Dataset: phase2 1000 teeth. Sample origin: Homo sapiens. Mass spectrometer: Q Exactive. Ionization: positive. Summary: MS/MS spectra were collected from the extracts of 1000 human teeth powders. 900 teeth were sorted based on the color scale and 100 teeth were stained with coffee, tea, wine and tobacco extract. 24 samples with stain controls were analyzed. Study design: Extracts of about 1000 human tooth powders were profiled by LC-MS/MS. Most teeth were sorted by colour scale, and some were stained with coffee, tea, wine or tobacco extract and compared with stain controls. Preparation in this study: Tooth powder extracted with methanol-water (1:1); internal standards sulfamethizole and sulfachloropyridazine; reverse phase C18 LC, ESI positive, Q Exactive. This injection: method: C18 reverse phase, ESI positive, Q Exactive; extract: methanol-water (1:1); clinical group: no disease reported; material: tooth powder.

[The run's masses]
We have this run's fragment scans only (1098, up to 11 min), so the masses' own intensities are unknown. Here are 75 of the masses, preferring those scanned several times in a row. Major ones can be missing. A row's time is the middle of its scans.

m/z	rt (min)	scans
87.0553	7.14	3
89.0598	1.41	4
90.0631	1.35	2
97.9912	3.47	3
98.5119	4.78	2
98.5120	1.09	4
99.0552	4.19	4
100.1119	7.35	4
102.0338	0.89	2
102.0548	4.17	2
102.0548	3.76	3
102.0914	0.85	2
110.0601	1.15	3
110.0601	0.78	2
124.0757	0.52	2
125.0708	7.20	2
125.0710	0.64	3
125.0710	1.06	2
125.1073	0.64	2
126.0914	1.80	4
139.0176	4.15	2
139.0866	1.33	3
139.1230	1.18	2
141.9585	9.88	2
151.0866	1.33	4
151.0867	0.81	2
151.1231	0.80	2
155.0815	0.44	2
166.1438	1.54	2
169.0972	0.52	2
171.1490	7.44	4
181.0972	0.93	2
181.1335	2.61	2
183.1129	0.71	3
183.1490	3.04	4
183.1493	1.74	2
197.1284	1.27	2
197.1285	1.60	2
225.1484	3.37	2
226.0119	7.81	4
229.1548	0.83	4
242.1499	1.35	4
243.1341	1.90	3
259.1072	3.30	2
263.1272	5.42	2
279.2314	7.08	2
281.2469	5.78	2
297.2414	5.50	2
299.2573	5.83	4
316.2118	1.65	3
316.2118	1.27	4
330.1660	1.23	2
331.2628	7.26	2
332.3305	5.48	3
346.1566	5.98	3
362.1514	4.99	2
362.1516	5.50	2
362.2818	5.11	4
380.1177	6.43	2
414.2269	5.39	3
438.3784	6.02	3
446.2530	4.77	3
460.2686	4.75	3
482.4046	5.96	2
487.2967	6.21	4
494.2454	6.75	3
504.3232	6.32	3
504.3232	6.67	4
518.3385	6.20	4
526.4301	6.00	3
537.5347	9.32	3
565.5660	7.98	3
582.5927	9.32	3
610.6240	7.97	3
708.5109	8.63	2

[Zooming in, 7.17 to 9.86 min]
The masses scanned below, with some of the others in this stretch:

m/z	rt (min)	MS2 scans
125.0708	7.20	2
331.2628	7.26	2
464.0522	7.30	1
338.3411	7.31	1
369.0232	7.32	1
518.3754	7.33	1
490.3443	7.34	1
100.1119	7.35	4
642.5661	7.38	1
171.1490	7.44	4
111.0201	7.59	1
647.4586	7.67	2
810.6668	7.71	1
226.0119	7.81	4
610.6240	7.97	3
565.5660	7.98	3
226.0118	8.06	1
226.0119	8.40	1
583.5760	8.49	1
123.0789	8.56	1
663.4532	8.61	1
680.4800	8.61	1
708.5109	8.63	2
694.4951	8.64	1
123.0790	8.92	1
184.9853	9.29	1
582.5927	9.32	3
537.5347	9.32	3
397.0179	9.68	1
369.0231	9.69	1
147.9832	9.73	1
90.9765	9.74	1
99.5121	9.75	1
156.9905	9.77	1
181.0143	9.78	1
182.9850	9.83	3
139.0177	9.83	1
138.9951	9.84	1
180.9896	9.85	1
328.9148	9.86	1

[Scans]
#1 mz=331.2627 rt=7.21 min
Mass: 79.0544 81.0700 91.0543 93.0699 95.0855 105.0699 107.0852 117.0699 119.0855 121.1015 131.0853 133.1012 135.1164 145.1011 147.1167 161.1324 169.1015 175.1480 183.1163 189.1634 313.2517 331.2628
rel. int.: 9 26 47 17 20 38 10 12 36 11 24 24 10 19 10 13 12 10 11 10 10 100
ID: Likely formula C22H34O2 ([M+H]+, ion C22H35O2+).
Peak formulas, by exact mass:
m/z 331.2628 precursor
m/z 313.2517 C22H33O+ loss of H2O
m/z 189.1634 C14H21+
m/z 175.1480 C13H19+
m/z 169.1015 C13H13+
m/z 161.1324 C12H17+
m/z 147.1167 C11H15+
m/z 145.1011 C11H13+
m/z 135.1164 C10H15+
m/z 133.1012 C10H13+
m/z 131.0853 C10H11+
m/z 121.1015 C9H13+
m/z 119.0855 C9H11+
m/z 117.0699 C9H9+
m/z 107.0852 C8H11+
m/z 105.0699 C8H9+
m/z 95.0855 C7H11+
m/z 93.0699 C7H9+
m/z 91.0543 C7H7+
m/z 81.0700 C6H9+
m/z 79.0544 C6H7+

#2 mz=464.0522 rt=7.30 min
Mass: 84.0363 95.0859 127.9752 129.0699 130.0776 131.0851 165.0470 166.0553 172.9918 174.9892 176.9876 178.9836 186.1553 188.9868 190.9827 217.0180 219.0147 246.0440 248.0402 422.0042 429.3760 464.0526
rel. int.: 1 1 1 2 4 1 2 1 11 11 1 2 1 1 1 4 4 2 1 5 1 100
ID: Fragments with one fitting formula: 131.0851 C10H11+, 129.0699 C10H9+, 95.0859 C7H11+.

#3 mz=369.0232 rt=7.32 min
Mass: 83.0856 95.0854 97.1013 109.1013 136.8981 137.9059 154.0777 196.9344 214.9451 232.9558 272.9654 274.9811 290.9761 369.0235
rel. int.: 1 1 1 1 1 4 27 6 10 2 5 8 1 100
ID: Reads as inorganic or metal-containing ion.

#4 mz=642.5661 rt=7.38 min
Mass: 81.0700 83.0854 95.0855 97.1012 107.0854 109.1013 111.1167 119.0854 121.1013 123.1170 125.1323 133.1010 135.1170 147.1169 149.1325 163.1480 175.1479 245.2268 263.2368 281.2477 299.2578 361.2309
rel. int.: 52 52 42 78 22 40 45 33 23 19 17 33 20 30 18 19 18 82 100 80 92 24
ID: Best ion formula, uncertain: C38H76NO6+.
Peak formulas, by exact mass:
m/z 299.2578 C18H35O3+
m/z 281.2477 C18H33O2+
m/z 263.2368 C18H31O+
m/z 245.2268 C18H29+
m/z 175.1479 C13H19+
m/z 163.1480 C12H19+
m/z 149.1325 C11H17+
m/z 147.1169 C11H15+
m/z 135.1170 C10H15+
m/z 133.1010 C10H13+
m/z 125.1323 C9H17+
m/z 123.1170 C9H15+
m/z 121.1013 C9H13+
m/z 119.0854 C9H11+
m/z 111.1167 C8H15+
m/z 109.1013 C8H13+
m/z 107.0854 C8H11+
m/z 97.1012 C7H13+
m/z 95.0855 C7H11+
m/z 83.0854 C6H11+
m/z 81.0700 C6H9+

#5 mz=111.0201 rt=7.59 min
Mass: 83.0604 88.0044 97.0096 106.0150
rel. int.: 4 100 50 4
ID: Best ion formula, uncertain: C2H8O3P+. This scan alone may not settle the call. Much of the strong signal is not assigned to this ion.

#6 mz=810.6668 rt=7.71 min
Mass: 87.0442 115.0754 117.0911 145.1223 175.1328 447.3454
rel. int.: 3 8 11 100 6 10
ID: Fragments with one fitting formula: 145.1223 C8H17O2+, 117.0911 C6H13O2+, 115.0754 C6H11O2+.

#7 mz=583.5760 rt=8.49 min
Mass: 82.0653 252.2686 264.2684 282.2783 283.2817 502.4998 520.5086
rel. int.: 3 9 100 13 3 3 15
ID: A weak lead: Cer 36:1;O2, C36H71NO3, [M+NH4]+.
Peak formulas, by exact mass:
m/z 520.5086 C34H66NO2+
m/z 282.2783 C18H36NO+
m/z 264.2684 C18H34N+
m/z 252.2686 C17H34N+

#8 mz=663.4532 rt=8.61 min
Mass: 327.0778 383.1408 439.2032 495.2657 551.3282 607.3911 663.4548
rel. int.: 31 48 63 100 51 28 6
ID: Precursor loses C4H8 to 607.3911. Tentative formulas, best first: C42H64O4P+ 0.63. If right, neutral C42H63O4P, [M+H]+. Under C42H64O4P+: assigned product ions: 607.3911 C38H56O4P+, 551.3282 C34H48O4P+, 495.2657 C30H40O4P+, 439.2032 C26H32O4P+, 383.1408 C22H24O4P+, 327.0778 C18H16O4P+.

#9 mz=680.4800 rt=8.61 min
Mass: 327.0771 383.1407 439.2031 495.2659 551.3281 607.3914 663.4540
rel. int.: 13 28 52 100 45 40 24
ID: Likely Tris(2,4-di-tert-butylphenyl)phosphate, CC(C)(C)c1ccc(OP(=O)(Oc2ccc(C(C)(C)C)cc2C(C)(C)C)Oc2ccc(C(C)(C)C)cc2C(C)(C)C)c(C(C)(C)C)c1 (C42H63O4P, [M+NH4]+).
Peak formulas, by exact mass:
m/z 663.4540 C42H64O4P+ loss of NH3
m/z 607.3914 C38H56O4P+ loss of C4H11N
m/z 551.3281 C34H48O4P+
m/z 495.2659 C30H40O4P+
m/z 439.2031 C26H32O4P+
m/z 383.1407 C22H24O4P+
m/z 327.0771 C18H16O4P+
Candidates for C42H63O4P [M+NH4]+, with the chance of each:
0.84 Tris(2,4-di-tert-butylphenyl)phosphate, CC(C)(C)c1ccc(OP(=O)(Oc2ccc(C(C)(C)C)cc2C(C)(C)C)Oc2ccc(C(C)(C)C)cc2C(C)(C)C)c(C(C)(C)C)c1
0.16 other

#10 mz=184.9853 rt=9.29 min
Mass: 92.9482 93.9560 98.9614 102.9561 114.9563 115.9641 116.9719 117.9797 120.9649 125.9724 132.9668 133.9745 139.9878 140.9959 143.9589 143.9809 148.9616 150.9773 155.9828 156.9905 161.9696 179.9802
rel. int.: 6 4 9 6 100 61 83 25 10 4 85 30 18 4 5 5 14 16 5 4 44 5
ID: Reads as inorganic or metal-containing ion.

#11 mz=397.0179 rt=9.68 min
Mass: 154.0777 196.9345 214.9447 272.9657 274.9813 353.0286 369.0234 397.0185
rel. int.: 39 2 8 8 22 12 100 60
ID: Precursor loses CO to 369.0234, CO2 to 353.0286. Tentative formulas, best first: C19H14BrN2O3+ 0.24.

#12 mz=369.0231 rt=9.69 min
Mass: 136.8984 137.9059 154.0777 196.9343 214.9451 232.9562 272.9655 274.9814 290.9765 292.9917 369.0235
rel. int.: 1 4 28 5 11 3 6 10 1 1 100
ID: Reads as inorganic or metal-containing ion.

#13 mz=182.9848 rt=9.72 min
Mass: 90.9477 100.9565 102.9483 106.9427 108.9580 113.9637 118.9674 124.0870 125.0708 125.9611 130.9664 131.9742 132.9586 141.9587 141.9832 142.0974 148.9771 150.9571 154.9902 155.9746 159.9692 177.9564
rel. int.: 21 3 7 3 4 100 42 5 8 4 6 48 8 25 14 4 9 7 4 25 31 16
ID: Reads as inorganic or metal-containing ion.

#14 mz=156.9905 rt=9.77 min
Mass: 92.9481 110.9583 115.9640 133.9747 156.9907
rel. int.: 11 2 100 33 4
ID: Reads as inorganic or metal-containing ion.

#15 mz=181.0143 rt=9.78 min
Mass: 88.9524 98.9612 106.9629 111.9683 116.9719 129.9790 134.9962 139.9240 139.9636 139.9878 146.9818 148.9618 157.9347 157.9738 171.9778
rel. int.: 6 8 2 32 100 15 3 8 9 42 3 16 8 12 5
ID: Reads as inorganic or metal-containing ion.

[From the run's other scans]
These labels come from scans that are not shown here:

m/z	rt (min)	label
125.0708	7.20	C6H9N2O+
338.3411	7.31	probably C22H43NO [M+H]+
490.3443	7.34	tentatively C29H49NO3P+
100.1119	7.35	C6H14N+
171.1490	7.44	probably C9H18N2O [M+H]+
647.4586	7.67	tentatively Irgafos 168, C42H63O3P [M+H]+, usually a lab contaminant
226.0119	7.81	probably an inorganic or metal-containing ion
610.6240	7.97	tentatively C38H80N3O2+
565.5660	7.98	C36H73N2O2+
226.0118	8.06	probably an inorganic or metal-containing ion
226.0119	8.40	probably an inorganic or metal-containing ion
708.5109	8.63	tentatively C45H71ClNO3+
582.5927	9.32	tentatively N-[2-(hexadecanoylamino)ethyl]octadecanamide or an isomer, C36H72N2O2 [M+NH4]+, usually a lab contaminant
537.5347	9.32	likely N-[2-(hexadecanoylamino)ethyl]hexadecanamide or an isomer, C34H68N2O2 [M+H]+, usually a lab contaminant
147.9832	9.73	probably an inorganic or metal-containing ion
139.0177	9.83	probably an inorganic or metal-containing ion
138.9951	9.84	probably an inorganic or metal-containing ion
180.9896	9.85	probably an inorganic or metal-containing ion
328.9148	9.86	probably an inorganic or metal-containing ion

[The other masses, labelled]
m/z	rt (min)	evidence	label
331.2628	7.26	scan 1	probably C22H34O2 [M+H]+
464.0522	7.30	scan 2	unknown
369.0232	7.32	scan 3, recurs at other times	probably an inorganic or metal-containing ion (perhaps background, or a peak's tail)
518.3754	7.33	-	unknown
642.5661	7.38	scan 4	tentatively C38H76NO6+
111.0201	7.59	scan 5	tentatively C2H8O3P+ (the spectrum may be mixed)
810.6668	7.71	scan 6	unknown
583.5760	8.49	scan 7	tentatively Cer 36:1;O2, C36H71NO3 [M+NH4]+
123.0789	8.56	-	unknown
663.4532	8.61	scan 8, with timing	probably [M+H]+ of the molecule that gives 680.4800 (likely Tris(2,4-di-tert-butylphenyl)phosphate), usually a lab contaminant
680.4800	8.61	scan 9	likely Tris(2,4-di-tert-butylphenyl)phosphate, C42H63O4P [M+NH4]+, usually a lab contaminant
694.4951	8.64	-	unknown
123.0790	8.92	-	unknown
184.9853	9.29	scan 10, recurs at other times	probably an inorganic or metal-containing ion (perhaps background, or a peak's tail)
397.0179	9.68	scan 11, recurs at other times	unknown (perhaps background, or a peak's tail)
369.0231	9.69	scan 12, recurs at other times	probably an inorganic or metal-containing ion (perhaps background, or a peak's tail)
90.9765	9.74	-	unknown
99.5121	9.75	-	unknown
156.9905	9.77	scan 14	probably an inorganic or metal-containing ion
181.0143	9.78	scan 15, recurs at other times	probably an inorganic or metal-containing ion (perhaps background, or a peak's tail)
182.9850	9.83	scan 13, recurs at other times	probably an inorganic or metal-containing ion (perhaps background, or a peak's tail)

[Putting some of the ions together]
- At 8.61 min, 2 masses probably come from one molecule, likely Tris(2,4-di-tert-butylphenyl)phosphate (C42H63O4P), usually a lab contaminant: 680.4800 [M+NH4]+ and 663.4532 [M+H]+.